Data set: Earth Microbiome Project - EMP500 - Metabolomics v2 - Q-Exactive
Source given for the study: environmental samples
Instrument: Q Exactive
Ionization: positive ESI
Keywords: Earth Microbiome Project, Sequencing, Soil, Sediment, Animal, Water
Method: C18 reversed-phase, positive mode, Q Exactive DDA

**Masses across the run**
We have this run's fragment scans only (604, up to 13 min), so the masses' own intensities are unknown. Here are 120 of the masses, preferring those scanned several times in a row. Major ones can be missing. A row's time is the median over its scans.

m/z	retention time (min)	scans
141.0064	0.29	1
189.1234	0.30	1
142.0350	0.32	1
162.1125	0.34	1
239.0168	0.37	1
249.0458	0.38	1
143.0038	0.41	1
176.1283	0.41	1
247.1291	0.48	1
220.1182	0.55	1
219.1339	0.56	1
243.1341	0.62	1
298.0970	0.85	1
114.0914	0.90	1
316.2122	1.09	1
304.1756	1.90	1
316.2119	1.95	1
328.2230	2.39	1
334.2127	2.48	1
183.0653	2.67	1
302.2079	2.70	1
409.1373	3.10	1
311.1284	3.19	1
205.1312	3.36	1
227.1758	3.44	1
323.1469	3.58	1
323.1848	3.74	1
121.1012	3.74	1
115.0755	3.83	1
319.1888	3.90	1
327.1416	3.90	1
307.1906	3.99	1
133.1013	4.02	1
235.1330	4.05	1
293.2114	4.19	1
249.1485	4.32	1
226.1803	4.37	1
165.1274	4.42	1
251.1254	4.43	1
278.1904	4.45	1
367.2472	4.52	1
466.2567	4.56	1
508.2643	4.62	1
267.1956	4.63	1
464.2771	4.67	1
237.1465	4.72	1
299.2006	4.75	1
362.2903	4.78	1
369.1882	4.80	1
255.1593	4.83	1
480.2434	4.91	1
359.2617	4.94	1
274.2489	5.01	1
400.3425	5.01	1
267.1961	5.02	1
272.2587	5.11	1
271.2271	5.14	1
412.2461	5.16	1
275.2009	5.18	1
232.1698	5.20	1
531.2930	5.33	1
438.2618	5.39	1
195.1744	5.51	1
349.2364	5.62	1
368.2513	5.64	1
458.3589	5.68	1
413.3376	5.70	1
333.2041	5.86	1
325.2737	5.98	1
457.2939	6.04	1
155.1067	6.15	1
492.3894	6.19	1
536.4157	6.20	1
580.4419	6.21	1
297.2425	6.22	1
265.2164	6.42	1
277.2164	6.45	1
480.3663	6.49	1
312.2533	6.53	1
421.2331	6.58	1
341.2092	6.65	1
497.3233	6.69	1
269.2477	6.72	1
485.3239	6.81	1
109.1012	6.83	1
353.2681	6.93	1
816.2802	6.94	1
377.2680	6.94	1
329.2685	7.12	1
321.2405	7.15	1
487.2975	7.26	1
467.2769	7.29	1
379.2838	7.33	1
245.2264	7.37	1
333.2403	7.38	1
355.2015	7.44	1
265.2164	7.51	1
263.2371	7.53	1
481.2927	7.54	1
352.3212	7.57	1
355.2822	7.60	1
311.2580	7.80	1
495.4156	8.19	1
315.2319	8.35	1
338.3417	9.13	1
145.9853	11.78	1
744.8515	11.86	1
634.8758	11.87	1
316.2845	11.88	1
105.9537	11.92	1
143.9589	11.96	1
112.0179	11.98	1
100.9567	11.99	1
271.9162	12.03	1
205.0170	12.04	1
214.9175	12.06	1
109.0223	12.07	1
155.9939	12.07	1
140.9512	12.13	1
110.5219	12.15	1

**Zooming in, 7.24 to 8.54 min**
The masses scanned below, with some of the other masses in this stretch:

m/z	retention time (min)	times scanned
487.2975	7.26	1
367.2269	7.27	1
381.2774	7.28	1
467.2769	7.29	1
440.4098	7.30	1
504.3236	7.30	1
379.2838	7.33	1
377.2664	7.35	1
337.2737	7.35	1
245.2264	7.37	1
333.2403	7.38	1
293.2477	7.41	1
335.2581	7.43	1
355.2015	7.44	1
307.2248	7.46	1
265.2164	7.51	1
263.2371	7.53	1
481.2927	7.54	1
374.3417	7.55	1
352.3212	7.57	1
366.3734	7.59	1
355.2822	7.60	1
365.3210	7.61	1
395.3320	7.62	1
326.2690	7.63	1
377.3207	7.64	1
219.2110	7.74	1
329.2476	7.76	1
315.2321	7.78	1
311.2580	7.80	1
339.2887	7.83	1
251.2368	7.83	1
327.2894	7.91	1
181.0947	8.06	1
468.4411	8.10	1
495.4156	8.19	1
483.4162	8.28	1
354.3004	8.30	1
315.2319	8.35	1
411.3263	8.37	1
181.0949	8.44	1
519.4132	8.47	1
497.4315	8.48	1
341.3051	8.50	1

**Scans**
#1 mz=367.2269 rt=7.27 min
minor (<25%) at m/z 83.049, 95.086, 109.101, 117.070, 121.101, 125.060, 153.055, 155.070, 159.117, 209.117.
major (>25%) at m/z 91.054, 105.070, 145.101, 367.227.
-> The ion is C24H31O3+.
Peak assignments:
- 83.049: C5H7O+
- 91.054: C7H7+
- 95.086: C7H11+
- 105.070: C8H9+
- 109.101: C8H13+
- 117.070: C9H9+
- 121.101: C9H13+
- 125.060: C7H9O2+
- 145.101: C11H13+
- 153.055: C8H9O3+
- 155.070: C8H11O3+
- 159.117: C12H15+
- 209.117: C12H17O3+
- 367.227: C24H31O3+ precursor

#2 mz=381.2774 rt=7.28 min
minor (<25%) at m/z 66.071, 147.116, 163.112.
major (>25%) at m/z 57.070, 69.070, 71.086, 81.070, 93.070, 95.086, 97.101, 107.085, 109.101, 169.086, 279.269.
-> Low-mass fragments fit 163.112 C11H15O+, 109.101 C8H13+, 107.085 C8H11+, 97.101 C7H13+, 95.086 C7H11+, 93.070 C7H9+, 81.070 C6H9+, 69.070 C5H9+, 57.070 C4H9+. Formula: undetermined. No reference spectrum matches.

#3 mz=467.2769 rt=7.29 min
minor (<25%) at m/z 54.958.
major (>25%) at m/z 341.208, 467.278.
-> Likely formula C27H40O5 ([M+Na]+, ion C27H40NaO5+). Another ion of the same compound would help confirm this.
Peak assignments:
- 341.208: C20H30NaO3+
- 467.278: C27H40NaO5+ precursor

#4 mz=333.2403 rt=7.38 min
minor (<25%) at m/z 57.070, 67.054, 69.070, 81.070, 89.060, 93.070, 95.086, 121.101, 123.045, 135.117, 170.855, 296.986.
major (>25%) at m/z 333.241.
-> The ion is C19H34NaO3+. Another ion of the same compound would help confirm this.
Peak assignments:
- 57.070: C4H9+
- 67.054: C5H7+
- 69.070: C5H9+
- 81.070: C6H9+
- 93.070: C7H9+
- 95.086: C7H11+
- 121.101: C9H13+
- 135.117: C10H15+
- 333.241: C19H34NaO3+ precursor

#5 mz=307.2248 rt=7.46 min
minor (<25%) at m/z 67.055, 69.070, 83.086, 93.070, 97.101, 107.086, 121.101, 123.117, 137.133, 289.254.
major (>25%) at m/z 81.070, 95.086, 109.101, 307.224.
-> The ion is C17H32NaO3+. Another ion of the same compound would help confirm this.
Peak assignments:
- 67.055: C5H7+
- 69.070: C5H9+
- 81.070: C6H9+
- 83.086: C6H11+
- 93.070: C7H9+
- 95.086: C7H11+
- 97.101: C7H13+
- 107.086: C8H11+
- 109.101: C8H13+
- 121.101: C9H13+
- 123.117: C9H15+
- 137.133: C10H17+
- 307.224: C17H32NaO3+ precursor

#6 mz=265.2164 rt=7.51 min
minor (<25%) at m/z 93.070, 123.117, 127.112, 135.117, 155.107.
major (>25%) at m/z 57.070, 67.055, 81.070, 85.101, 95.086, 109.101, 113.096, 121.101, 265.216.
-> The ion is C17H29O2+. Class: Fatty Acyls.
Peak assignments:
- 57.070: C4H9+
- 67.055: C5H7+
- 81.070: C6H9+
- 85.101: C6H13+
- 93.070: C7H9+
- 95.086: C7H11+
- 109.101: C8H13+
- 113.096: C7H13O+
- 121.101: C9H13+
- 123.117: C9H15+
- 127.112: C8H15O+
- 135.117: C10H15+
- 155.107: C9H15O2+
- 265.216: C17H29O2+ precursor

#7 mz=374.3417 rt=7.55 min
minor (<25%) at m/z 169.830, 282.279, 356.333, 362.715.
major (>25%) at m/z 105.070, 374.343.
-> The ion is C25H44NO+.
Peak assignments:
- 105.070: C8H9+
- 282.279: C18H36NO+ (C7H8 lost)
- 374.343: C25H44NO+ precursor

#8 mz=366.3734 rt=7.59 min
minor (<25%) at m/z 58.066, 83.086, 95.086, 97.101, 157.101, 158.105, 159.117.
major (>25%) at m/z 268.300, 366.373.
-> Likely formula C24H47NO ([M+H]+, ion C24H48NO+).
Peak assignments:
- 268.300: C18H38N+ (C6H10O lost)
- 366.373: C24H48NO+ precursor

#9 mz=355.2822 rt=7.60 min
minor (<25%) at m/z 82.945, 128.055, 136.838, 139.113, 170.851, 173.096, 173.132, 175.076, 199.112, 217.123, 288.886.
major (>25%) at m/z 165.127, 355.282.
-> Tentatively 2-[2-(2-tridecoxyethoxy)ethoxy]ethanol, CCCCCCCCCCCCCOCCOCCOCCO or a related isomer (C19H40O4, [M+Na]+). Another ion of the same compound would help confirm this.
Peak assignments:
- 139.113: C9H15O+
- 165.127: C11H17O+
- 355.282: C19H40NaO4+ precursor

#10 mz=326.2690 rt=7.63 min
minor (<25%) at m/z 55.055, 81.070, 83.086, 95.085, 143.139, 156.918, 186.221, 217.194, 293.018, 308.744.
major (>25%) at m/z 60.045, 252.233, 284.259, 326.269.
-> The ion is C19H36NO3+.
Peak assignments:
- 55.055: C4H7+
- 60.045: C2H6NO+
- 81.070: C6H9+
- 83.086: C6H11+
- 95.085: C7H11+
- 186.221: C12H28N+
- 252.233: C16H30NO+ (C3H6O2 lost)
- 284.259: C17H34NO2+ (C2H2O lost)
- 326.269: C19H36NO3+ precursor

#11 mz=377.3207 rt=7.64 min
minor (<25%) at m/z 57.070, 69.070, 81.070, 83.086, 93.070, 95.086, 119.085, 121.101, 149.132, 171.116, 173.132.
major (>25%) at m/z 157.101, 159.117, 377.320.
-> The ion is C28H41+.
Peak assignments:
- 57.070: C4H9+
- 69.070: C5H9+
- 81.070: C6H9+
- 83.086: C6H11+
- 93.070: C7H9+
- 95.086: C7H11+
- 119.085: C9H11+
- 121.101: C9H13+
- 149.132: C11H17+
- 157.101: C12H13+
- 159.117: C12H15+
- 171.116: C13H15+
- 173.132: C13H17+
- 377.320: C28H41+ precursor
Candidates for C28H44O2 [M+H-2H2O]+, with the chance of each:
- CC1=C(C=CC2=CCCC3(C)C2CCC3C(C)C=CC(C)C(C)C)CC(O)CC1O (0.06)
- CC(C)C(C)C=CC(C)C1CCC2C3=C(CCC21C)C1(C)CCC(O)CC1(O)C=C3 (in silico) (0.05)
- something else (0.89)

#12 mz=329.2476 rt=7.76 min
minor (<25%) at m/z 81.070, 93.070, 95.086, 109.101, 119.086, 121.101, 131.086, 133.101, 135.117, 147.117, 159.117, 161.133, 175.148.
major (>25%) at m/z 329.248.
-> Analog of FA 22:5; mass difference -2.0157, -H2. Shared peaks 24, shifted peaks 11. Formula C22H32O2, [M+H]+. Most simply two fewer hydrogens (one more ring or double bond), position undetermined. The scaffold is a hypothesis.
Peak assignments:
- 81.070: C6H9+
- 93.070: C7H9+
- 95.086: C7H11+
- 109.101: C8H13+
- 119.086: C9H11+
- 121.101: C9H13+
- 131.086: C10H11+
- 133.101: C10H13+
- 135.117: C10H15+
- 147.117: C11H15+
- 159.117: C12H15+
- 161.133: C12H17+
- 175.148: C13H19+
- 329.248: C22H33O2+ precursor

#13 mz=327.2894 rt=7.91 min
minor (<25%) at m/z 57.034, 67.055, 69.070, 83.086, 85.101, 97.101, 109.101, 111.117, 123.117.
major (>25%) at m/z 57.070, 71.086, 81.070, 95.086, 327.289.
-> The ion is C20H39O3+.
Peak assignments:
- 57.034: C3H5O+
- 57.070: C4H9+
- 67.055: C5H7+
- 69.070: C5H9+
- 71.086: C5H11+
- 81.070: C6H9+
- 83.086: C6H11+
- 85.101: C6H13+
- 95.086: C7H11+
- 97.101: C7H13+
- 109.101: C8H13+
- 111.117: C8H15+
- 123.117: C9H15+
- 327.289: C20H39O3+ precursor

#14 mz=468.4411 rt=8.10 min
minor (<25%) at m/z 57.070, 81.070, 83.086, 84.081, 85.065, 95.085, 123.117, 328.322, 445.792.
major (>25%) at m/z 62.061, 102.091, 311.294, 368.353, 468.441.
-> Likely CCCCCCCCCCCCCCCCCC(=O)OCCN1C(C)(C)CC(O)CC1(C)C or a close isomer (C29H57NO3, [M+H]+). Class: Fatty Acyls.
Peak assignments:
- 57.070: C4H9+
- 62.061: C2H8NO+
- 81.070: C6H9+
- 83.086: C6H11+
- 84.081: C5H10N+
- 85.065: C5H9O+
- 95.085: C7H11+
- 102.091: C5H12NO+
- 123.117: C9H15+
- 311.294: C20H39O2+
- 328.322: C20H42NO2+
- 368.353: C23H46NO2+
- 468.441: C29H58NO3+ precursor

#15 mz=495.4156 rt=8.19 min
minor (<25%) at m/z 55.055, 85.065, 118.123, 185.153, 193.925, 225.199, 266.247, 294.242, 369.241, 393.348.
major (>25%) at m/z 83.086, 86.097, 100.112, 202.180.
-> Ion formula probably C29H55N2O4+. Another ion of the same compound would help confirm this.
Peak assignments:
- 55.055: C4H7+
- 83.086: C6H11+
- 85.065: C5H9O+
- 86.097: C5H12N+
- 100.112: C6H14N+
- 118.123: C6H16NO+
- 185.153: C11H21O2+
- 202.180: C11H24NO2+
- 266.247: C17H32NO+
- 294.242: C18H32NO2+
- 393.348: C24H45N2O2+

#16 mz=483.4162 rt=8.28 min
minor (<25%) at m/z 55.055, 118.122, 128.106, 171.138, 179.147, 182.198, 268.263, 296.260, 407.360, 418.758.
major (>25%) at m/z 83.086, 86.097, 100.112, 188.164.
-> Ion formula probably C28H55N2O4+. Another ion of the same compound would help confirm this.
Peak assignments:
- 55.055: C4H7+
- 83.086: C6H11+
- 86.097: C5H12N+
- 100.112: C6H14N+
- 118.122: C6H16NO+
- 171.138: C10H19O2+
- 188.164: C10H22NO2+
- 268.263: C17H34NO+

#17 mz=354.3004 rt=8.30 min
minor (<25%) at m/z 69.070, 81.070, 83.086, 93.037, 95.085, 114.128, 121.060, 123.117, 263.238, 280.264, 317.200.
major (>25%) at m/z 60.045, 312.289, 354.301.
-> The ion is C21H40NO3+.
Peak assignments:
- 60.045: C2H6NO+
- 69.070: C5H9+
- 81.070: C6H9+
- 83.086: C6H11+
- 95.085: C7H11+
- 114.128: C7H16N+
- 123.117: C9H15+
- 263.238: C18H31O+ (C3H9NO2 lost)
- 280.264: C18H34NO+ (C3H6O2 lost)
- 312.289: C19H38NO2+ (C2H2O lost)
- 354.301: C21H40NO3+ precursor
Candidates, with the chance of each:
- CCCCCCCCC1OC(C)=NC1CCCCCCCC(=O)OC as [M+H]+ (0.06)
- CCCCCCCCC1N=C(C)OC1CCCCCCCC(=O)OC as [M+H]+ (0.04)
- methyl 9-acetamido-10-hydroxyoctadecanoate, CCCCCCCCC(O)C(CCCCCCCC(=O)OC)NC(C)=O as [M+H-H2O]+ (0.03)
- something else (0.87)

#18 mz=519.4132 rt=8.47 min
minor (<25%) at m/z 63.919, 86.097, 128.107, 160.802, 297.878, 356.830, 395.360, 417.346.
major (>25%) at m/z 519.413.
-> Likely formula C29H56N2O4 ([M+Na]+, ion C29H56N2NaO4+). Another ion of the same compound would help confirm this.
Peak assignments:
- 86.097: C5H12N+
- 128.107: C7H14NO+
- 395.360: C22H48N2NaO2+
- 417.346: C24H46N2NaO2+
- 519.413: C29H56N2NaO4+ precursor

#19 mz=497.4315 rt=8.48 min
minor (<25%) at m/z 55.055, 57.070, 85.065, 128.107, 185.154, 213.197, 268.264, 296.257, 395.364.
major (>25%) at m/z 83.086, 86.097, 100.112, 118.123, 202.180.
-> Appears at about the same time as scan 18, and together they fit one molecule, C29H56N2O4, as [M+Na]+ there and [M+H]+ here. The ion is then C29H57N2O4+.
Peak assignments:
- 55.055: C4H7+
- 57.070: C4H9+
- 83.086: C6H11+
- 86.097: C5H12N+
- 100.112: C6H14N+
- 118.123: C6H16NO+
- 185.154: C11H21O2+
- 202.180: C11H24NO2+
- 268.264: C17H34NO+
- 395.364: C24H47N2O2+

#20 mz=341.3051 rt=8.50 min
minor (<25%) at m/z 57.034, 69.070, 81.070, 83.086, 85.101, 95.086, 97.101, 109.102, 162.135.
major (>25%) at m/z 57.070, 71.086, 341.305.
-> The ion is C21H41O3+. Class: Glycerolipids.
Peak assignments:
- 57.034: C3H5O+
- 57.070: C4H9+
- 69.070: C5H9+
- 71.086: C5H11+
- 81.070: C6H9+
- 83.086: C6H11+
- 85.101: C6H13+
- 95.086: C7H11+
- 97.101: C7H13+
- 109.102: C8H13+
- 341.305: C21H41O3+ precursor

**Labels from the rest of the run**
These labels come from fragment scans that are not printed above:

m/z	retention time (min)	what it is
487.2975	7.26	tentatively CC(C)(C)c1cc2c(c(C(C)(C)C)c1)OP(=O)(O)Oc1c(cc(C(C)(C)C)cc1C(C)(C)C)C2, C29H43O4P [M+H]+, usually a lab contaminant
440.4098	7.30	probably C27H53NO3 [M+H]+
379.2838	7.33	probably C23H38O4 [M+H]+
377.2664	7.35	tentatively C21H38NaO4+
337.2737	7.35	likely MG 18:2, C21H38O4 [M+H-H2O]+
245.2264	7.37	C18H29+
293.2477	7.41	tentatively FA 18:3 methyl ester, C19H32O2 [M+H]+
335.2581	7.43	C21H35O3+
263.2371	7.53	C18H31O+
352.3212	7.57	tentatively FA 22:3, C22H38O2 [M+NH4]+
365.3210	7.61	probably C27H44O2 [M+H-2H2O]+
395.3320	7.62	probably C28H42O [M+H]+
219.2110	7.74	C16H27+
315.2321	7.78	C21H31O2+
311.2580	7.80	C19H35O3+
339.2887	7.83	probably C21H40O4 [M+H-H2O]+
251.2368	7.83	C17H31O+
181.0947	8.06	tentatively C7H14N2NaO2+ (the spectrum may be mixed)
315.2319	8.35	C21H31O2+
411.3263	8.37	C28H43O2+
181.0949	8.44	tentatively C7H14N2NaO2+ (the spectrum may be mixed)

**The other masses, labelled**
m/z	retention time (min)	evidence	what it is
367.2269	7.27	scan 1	C24H31O3+
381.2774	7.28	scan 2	unknown
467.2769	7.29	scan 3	probably C27H40O5 [M+Na]+
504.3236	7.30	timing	probably [M+NH4]+ of the molecule that gives 487.2975 (C29H43O4P), usually a lab contaminant
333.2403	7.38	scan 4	probably C19H34NaO3+
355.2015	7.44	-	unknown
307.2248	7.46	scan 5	probably C17H32NaO3+
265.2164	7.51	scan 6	C17H29O2+
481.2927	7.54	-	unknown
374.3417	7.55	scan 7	C25H44NO+
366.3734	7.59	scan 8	probably C24H47NO [M+H]+
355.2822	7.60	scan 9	tentatively 2-[2-(2-tridecoxyethoxy)ethoxy]ethanol or an isomer, C19H40O4 [M+Na]+, usually a lab contaminant
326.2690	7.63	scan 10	C19H36NO3+
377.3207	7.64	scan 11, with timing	probably [M+H-H2O]+ of the molecule that gives 395.3320 (C28H42O)
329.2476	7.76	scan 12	probably C22H32O2 [M+H]+
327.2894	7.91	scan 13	C20H39O3+
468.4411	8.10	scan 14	likely CCCCCCCCCCCCCCCCCC(=O)OCCN1C(C)(C)CC(O)CC1(C)C or an isomer, C29H57NO3 [M+H]+, usually a lab contaminant
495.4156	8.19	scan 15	tentatively C29H55N2O4+
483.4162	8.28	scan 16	tentatively C28H55N2O4+
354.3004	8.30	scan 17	C21H40NO3+
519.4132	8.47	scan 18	probably C29H56N2O4 [M+Na]+
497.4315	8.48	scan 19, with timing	probably [M+H]+ of the molecule that gives 519.4132 (C29H56N2O4)
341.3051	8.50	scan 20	C21H41O3+

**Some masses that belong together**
- At 7.26 min, 2 masses probably come from one molecule, tentatively CC(C)(C)c1cc2c(c(C(C)(C)C)c1)OP(=O)(O)Oc1c(cc(C(C)(C)C)cc1C(C)(C)C)C2 (C29H43O4P), usually a lab contaminant: 487.2975 [M+H]+ and 504.3236 [M+NH4]+.
- At 7.62 min, 2 masses probably come from one molecule, C28H42O: 395.3320 [M+H]+ and 377.3207 [M+H-H2O]+.
- At 8.47 min, 2 masses probably come from one molecule, C29H56N2O4: 519.4132 [M+Na]+ and 497.4315 [M+H]+.